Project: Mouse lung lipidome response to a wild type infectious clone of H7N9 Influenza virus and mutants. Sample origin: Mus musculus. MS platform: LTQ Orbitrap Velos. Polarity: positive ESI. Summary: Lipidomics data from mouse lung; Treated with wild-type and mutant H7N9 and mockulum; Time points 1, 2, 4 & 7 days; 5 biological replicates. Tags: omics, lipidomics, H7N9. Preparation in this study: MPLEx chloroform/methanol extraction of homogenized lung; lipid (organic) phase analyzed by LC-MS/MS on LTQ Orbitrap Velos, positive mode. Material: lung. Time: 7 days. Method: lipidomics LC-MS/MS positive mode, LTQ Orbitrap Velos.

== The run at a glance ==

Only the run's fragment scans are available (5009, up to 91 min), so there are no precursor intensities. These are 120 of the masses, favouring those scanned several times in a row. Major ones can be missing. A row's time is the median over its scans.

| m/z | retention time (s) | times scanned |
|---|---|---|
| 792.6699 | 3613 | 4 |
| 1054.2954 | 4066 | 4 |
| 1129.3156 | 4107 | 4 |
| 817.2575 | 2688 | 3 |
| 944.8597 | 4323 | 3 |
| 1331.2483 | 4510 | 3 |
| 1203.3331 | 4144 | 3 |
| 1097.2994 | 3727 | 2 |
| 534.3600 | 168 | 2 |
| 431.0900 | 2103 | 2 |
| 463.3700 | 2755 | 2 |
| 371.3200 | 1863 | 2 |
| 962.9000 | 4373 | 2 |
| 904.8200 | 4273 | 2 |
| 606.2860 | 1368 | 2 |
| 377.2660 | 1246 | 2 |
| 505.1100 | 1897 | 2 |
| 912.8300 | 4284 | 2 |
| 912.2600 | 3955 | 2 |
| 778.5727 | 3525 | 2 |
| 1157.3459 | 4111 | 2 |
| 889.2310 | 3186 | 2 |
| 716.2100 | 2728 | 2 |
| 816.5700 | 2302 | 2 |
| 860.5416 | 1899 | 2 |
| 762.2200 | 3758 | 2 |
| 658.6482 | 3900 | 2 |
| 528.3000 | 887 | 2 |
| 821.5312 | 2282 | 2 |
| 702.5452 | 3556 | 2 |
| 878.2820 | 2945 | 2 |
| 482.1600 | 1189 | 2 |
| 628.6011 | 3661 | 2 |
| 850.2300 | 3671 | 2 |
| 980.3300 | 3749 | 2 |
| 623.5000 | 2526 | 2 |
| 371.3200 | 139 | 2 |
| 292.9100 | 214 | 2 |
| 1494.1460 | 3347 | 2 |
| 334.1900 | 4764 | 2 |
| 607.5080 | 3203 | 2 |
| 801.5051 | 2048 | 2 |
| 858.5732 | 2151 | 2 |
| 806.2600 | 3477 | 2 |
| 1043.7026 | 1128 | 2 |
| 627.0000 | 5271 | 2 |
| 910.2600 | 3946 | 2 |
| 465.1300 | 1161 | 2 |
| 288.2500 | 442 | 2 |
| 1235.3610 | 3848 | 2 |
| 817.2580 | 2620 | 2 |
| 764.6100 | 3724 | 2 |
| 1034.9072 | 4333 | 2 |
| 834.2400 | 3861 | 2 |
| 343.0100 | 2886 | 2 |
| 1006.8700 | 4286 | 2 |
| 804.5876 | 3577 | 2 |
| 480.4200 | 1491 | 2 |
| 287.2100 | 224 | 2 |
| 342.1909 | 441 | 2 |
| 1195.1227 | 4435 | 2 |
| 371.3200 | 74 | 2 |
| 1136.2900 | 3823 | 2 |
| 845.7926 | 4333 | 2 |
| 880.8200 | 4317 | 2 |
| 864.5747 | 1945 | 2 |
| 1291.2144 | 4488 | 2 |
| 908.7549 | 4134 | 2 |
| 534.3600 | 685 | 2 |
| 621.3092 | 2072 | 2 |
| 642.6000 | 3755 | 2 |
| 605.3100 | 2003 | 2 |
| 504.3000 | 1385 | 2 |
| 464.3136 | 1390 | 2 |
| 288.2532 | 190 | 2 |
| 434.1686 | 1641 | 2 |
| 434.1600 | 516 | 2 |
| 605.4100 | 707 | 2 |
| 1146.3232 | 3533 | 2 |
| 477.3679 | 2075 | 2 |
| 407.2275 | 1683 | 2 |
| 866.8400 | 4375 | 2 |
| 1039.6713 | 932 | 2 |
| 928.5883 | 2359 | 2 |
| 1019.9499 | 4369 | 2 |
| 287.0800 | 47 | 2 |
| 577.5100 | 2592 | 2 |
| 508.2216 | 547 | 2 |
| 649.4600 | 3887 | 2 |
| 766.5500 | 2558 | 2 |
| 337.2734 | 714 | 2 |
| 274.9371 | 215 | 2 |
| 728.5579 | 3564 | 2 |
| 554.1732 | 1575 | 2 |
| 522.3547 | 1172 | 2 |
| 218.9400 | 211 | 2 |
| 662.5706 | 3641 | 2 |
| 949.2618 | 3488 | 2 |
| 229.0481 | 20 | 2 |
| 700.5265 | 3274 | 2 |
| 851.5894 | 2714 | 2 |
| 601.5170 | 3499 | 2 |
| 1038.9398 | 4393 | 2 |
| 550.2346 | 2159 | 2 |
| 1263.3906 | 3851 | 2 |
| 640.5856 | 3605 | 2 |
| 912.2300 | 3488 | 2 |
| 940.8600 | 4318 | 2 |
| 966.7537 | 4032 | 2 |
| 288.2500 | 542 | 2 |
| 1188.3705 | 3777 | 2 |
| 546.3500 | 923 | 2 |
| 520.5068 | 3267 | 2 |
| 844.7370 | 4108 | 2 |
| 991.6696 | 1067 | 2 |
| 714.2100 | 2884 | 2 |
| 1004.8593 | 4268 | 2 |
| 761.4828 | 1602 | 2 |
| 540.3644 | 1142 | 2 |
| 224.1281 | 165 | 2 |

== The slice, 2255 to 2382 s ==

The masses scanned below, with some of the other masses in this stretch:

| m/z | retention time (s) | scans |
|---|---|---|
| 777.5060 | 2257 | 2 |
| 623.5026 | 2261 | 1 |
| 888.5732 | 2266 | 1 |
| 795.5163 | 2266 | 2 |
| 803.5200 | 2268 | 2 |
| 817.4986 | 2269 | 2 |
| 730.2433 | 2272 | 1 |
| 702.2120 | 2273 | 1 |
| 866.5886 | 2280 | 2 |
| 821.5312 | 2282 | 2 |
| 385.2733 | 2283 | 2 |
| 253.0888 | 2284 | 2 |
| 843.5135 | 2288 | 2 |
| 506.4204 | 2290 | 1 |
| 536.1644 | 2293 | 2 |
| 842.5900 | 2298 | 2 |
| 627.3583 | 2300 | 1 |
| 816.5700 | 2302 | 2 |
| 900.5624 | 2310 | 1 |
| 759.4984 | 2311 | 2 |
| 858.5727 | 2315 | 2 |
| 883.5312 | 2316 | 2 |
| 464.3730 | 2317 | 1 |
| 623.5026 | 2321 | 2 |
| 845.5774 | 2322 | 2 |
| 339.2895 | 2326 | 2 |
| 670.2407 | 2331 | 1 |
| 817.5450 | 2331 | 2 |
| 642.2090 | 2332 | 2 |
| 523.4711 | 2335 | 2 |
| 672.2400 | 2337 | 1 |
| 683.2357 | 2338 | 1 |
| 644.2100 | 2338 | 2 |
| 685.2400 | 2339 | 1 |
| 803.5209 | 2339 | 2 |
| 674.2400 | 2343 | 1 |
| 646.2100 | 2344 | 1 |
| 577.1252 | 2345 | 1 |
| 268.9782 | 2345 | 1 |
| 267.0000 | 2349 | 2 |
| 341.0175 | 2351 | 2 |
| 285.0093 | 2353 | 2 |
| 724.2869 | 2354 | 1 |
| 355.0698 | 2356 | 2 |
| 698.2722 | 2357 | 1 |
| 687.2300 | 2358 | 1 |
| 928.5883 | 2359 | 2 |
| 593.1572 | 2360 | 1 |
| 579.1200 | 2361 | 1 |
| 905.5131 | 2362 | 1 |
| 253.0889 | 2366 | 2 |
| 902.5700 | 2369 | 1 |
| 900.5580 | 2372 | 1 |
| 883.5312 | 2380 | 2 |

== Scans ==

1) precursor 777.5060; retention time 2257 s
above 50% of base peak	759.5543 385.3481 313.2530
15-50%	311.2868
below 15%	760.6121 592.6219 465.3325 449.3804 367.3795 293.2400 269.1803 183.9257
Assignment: Ion formula probably C44H74O9P+.
Peak assignments: 465.3325 = C24H50O6P+ | 385.3481 = C27H45O+ | 313.2530 = C22H33O+

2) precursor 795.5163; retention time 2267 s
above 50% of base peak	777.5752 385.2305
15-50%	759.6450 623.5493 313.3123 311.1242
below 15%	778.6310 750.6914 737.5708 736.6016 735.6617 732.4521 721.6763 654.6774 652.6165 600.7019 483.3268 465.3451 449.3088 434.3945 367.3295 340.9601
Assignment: Composition C44H76O10P+; not identified further. A better scan would help confirm this.

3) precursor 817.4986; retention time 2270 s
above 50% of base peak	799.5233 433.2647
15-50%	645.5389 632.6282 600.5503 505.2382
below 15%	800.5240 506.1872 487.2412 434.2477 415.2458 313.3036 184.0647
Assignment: Ion formula probably C44H75NaO10P+.
Peak assignments: 645.5389 = C41H74O3P+ (C3HNaO7 lost) | 600.5503 = C40H72O3+• | 487.2412 = C22H41NaO8P+

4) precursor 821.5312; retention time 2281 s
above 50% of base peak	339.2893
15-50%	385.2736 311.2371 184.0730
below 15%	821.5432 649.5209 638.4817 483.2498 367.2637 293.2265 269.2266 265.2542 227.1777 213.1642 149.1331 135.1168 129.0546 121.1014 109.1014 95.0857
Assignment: Likely formula C46H77O10P ([M+H]+, ion C46H78O10P+).
Peak assignments: 649.5209 = C43H69O4+ (C3H9O6P lost) | 483.2498 = C25H40O7P+ | 385.2736 = C25H37O3+ | 367.2637 = C25H35O2+ | 339.2893 = C21H39O3+ | 311.2371 = C22H31O+ | 293.2265 = C22H29+ | 269.2266 = C20H29+ | 129.0546 = C6H9O3+ | 121.1014 = C9H13+ | 109.1014 = C8H13+ | 95.0857 = C7H11+

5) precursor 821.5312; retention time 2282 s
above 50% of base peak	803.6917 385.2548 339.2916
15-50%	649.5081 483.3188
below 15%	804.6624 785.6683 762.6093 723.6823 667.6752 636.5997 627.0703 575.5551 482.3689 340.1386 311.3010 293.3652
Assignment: Ion formula probably C46H78O10P+. A better scan would help confirm this.

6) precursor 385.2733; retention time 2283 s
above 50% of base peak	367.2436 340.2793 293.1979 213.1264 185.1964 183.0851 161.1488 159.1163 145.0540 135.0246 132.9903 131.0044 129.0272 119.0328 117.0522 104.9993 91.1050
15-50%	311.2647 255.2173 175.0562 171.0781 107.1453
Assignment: Composition C25H37O3+; not identified further. A better scan would help confirm this. Much of the strong signal is not assigned to this ion.

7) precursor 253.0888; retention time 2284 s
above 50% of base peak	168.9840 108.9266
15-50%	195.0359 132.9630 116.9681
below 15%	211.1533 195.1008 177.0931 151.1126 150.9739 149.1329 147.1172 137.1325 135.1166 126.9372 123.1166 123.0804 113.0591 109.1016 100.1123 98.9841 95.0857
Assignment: Fragments with one fitting formula: 149.1329 C11H17+, 123.1166 C9H15+, 123.0804 C8H11O+, 109.1016 C8H13+, 95.0857 C7H11+.

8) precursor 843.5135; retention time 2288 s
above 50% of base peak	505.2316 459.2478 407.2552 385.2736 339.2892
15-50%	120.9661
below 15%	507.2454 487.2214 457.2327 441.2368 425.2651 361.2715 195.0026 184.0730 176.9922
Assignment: Likely formula C46H77O10P ([M+Na]+, ion C46H77NaO10P+). Likely class: Glycerophospholipids.
Peak assignments: 505.2316 = C25H39NaO7P+ | 487.2214 = C25H37NaO6P+ | 459.2478 = C21H41NaO7P+ | 441.2368 = C21H39NaO6P+ | 385.2736 = C25H37O3+ | 361.2715 = C21H38NaO3+ | 339.2892 = C21H39O3+ | 195.0026 = C3H9NaO6P+ | 176.9922 = C3H7NaO5P+

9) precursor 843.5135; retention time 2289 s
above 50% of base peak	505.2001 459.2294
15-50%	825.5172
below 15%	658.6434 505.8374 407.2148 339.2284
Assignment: Ion formula probably C46H77NaO10P+.
Peak assignments: 505.2001 = C26H34O8P+

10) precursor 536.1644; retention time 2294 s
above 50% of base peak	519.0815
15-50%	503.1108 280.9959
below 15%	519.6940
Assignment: Likely siloxane background ion. A better scan would help confirm this.

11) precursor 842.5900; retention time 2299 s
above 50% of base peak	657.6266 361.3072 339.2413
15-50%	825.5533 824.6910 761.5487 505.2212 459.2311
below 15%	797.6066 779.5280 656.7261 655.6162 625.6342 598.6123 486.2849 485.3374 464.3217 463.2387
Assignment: Composition C46H85NO10P+; not identified further. A better scan would help confirm this.

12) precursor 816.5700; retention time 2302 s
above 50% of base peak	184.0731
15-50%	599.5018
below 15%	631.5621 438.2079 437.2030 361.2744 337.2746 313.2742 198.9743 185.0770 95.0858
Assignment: Probably PS 38:2, C44H82NO10P, as [M+H]+.
Peak assignments: 599.5018 = C39H67O4+ | 361.2744 = C23H37O3+ | 313.2742 = C19H37O3+ | 184.0731 = C5H15NO4P+

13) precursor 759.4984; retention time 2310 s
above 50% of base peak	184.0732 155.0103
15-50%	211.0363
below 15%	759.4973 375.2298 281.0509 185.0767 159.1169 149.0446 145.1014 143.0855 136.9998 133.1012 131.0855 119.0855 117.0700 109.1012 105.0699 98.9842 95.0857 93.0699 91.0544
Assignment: Fragments with one fitting formula: 159.1169 C12H15+, 149.0446 C5H9O5+, 145.1014 C11H13+, 143.0855 C11H11+, 133.1012 C10H13+, 131.0855 C10H11+, 119.0855 C9H11+, 117.0700 C9H9+, 109.1012 C8H13+, 105.0699 C8H9+, 95.0857 C7H11+, 93.0699 C7H9+, 91.0544 C7H7+. Candidate ion formulas, none certain: C42H72NaO10+, score 0.08.

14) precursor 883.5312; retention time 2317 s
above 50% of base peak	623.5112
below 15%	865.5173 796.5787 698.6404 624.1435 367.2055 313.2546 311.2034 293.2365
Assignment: Probably PI 38:6, C47H79O13P, as [M+H]+.
Peak assignments: 623.5112 = C34H71O9+ | 367.2055 = C27H27O+

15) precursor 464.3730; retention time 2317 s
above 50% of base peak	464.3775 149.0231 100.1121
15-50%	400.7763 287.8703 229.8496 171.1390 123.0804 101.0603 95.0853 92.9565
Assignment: Ion formula probably C28H50NO4+.
Peak assignments: 464.3775 = C28H50NO4+ precursor | 149.0231 = C8H5O3+ | 123.0804 = C8H11O+ | 101.0603 = C5H9O2+ | 100.1121 = C6H14N+ | 95.0853 = C7H11+

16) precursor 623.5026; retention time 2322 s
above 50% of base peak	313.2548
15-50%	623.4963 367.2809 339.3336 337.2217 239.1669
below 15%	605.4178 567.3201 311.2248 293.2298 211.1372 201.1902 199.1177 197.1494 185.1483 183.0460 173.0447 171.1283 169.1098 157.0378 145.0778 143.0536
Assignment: Composition C41H67O4+; not identified further. A better scan would help confirm this.

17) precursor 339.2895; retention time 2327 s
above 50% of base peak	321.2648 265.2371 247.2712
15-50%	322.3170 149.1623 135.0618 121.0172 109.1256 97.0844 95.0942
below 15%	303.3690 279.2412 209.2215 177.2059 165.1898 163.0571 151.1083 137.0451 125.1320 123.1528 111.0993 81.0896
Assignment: Composition C21H39O3+; not identified further. A better scan would help confirm this. Much of the strong signal is not assigned to this ion.

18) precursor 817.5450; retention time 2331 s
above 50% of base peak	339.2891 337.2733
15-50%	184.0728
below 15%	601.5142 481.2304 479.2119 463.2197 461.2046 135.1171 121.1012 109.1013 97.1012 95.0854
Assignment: Likely formula C48H69N3O7 ([M+NH4]+, ion C48H73N4O7+). Another ion of the same compound would help confirm this.
Peak assignments: 463.2197 = C22H31N4O7+ | 461.2046 = C22H29N4O7+ | 339.2891 = C21H39O3+ | 337.2733 = C21H37O3+ | 121.1012 = C9H13+ | 95.0854 = C7H11+

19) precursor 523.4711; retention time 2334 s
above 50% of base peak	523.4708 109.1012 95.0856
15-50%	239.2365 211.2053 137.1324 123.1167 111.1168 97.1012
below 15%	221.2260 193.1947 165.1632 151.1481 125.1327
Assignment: Ion formula probably C33H63O4+.
Peak assignments: 523.4708 = C33H63O4+ precursor | 239.2365 = C16H31O+ | 221.2260 = C16H29+ | 211.2053 = C14H27O+ | 193.1947 = C14H25+ | 151.1481 = C11H19+ | 137.1324 = C10H17+ | 123.1167 = C9H15+ | 111.1168 = C8H15+ | 109.1012 = C8H13+ | 97.1012 = C7H13+ | 95.0856 = C7H11+

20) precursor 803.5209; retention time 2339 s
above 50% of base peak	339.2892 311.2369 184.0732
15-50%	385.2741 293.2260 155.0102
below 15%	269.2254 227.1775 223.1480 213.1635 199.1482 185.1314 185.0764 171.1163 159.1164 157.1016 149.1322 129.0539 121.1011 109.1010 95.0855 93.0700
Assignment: Fragments with one fitting formula: 171.1163 C13H15+, 159.1164 C12H15+, 157.1016 C12H13+, 149.1322 C11H17+, 121.1011 C9H13+, 109.1010 C8H13+, 95.0855 C7H11+, 93.0700 C7H9+.

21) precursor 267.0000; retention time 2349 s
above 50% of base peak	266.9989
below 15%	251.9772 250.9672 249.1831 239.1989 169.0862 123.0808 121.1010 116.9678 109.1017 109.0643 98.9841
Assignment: Likely inorganic or metal-containing ion. A better scan would help confirm this.

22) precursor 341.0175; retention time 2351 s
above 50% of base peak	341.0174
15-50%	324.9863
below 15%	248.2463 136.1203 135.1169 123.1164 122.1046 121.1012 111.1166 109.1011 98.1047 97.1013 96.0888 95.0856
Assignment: Fragments with one fitting formula: 121.1012 C9H13+, 109.1011 C8H13+, 97.1013 C7H13+, 95.0856 C7H11+. Candidate ion formulas, none certain: C10H15O9P2+, score 0.28.

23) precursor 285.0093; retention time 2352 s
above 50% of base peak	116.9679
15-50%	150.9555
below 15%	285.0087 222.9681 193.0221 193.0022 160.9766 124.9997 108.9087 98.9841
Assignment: Likely inorganic or metal-containing ion.

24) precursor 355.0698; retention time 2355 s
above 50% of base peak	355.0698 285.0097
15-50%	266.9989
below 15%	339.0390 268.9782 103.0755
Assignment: Likely siloxane background ion.

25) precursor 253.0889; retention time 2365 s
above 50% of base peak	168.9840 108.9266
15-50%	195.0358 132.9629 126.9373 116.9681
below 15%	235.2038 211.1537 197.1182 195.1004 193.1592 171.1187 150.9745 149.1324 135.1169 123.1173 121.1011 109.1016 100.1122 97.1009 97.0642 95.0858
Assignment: Fragments with one fitting formula: 149.1324 C11H17+, 123.1173 C9H15+, 109.1016 C8H13+, 95.0858 C7H11+.

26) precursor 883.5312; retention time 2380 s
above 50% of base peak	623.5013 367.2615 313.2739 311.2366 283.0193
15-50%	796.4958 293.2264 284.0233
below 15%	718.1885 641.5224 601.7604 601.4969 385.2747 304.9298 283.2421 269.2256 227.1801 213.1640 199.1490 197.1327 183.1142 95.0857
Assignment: Probably PI 38:6, C47H79O13P, as [M+H]+.
Peak assignments: 385.2747 = C25H37O3+ | 313.2739 = C19H37O3+ | 311.2366 = C22H31O+ | 293.2264 = C22H29+ | 283.2421 = C21H31+ | 269.2256 = C20H29+ | 227.1801 = C17H23+ | 213.1640 = C16H21+ | 199.1490 = C15H19+ | 197.1327 = C15H17+ | 183.1142 = C7H20O3P+ | 95.0857 = C7H11+

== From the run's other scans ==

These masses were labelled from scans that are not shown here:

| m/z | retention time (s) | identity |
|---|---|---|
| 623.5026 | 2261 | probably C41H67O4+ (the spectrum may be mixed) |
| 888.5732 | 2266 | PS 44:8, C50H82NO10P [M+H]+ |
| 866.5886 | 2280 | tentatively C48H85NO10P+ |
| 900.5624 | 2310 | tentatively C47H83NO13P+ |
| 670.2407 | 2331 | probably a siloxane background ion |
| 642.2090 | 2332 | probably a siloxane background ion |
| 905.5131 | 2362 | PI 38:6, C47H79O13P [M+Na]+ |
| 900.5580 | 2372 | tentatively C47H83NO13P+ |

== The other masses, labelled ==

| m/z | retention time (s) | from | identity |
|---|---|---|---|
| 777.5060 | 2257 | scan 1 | tentatively C44H74O9P+ |
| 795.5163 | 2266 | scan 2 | probably C44H76O10P+ |
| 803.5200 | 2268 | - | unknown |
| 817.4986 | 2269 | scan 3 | tentatively C44H75NaO10P+ |
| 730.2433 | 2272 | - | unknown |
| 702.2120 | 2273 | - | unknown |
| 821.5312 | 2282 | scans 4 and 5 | probably C46H77O10P [M+H]+ |
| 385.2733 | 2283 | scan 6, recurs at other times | probably C25H37O3+ (the spectrum may be mixed) (perhaps background, or a peak's tail) |
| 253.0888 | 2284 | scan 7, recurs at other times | unknown (perhaps background, or a peak's tail) |
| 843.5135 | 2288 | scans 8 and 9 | probably C46H77O10P [M+Na]+ |
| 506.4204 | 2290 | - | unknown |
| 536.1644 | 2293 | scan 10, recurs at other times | probably a siloxane background ion (perhaps background, or a peak's tail) |
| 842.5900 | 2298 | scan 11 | probably C46H85NO10P+ |
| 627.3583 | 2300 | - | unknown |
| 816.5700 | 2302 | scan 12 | likely PS 38:2, C44H82NO10P [M+H]+ |
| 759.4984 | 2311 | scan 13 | unknown |
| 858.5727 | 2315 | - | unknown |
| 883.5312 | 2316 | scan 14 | likely PI 38:6, C47H79O13P [M+H]+ |
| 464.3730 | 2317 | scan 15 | tentatively C28H50NO4+ |
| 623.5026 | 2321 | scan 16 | probably C41H67O4+ |
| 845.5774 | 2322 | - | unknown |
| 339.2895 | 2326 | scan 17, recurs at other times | probably C21H39O3+ (the spectrum may be mixed) (perhaps background, or a peak's tail) |
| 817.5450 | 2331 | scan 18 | probably C48H69N3O7 [M+NH4]+ |
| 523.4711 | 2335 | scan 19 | tentatively C33H63O4+ |
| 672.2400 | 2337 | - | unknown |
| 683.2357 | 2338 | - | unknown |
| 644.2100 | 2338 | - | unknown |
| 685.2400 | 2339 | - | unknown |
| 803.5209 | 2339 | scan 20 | unknown |
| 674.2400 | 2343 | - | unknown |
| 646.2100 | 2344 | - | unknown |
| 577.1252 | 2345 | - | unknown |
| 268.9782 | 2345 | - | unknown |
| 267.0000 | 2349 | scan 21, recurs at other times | probably an inorganic or metal-containing ion (perhaps background, or a peak's tail) |
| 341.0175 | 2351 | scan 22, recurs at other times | unknown (perhaps background, or a peak's tail) |
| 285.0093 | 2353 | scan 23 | probably an inorganic or metal-containing ion |
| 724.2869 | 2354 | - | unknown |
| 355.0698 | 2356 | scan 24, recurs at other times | probably a siloxane background ion (perhaps background, or a peak's tail) |
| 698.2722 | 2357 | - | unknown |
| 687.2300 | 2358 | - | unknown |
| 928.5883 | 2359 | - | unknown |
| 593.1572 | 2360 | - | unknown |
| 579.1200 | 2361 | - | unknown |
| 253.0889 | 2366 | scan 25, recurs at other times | unknown (perhaps background, or a peak's tail) |
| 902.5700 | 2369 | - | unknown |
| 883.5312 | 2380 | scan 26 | likely PI 38:6, C47H79O13P [M+H]+ |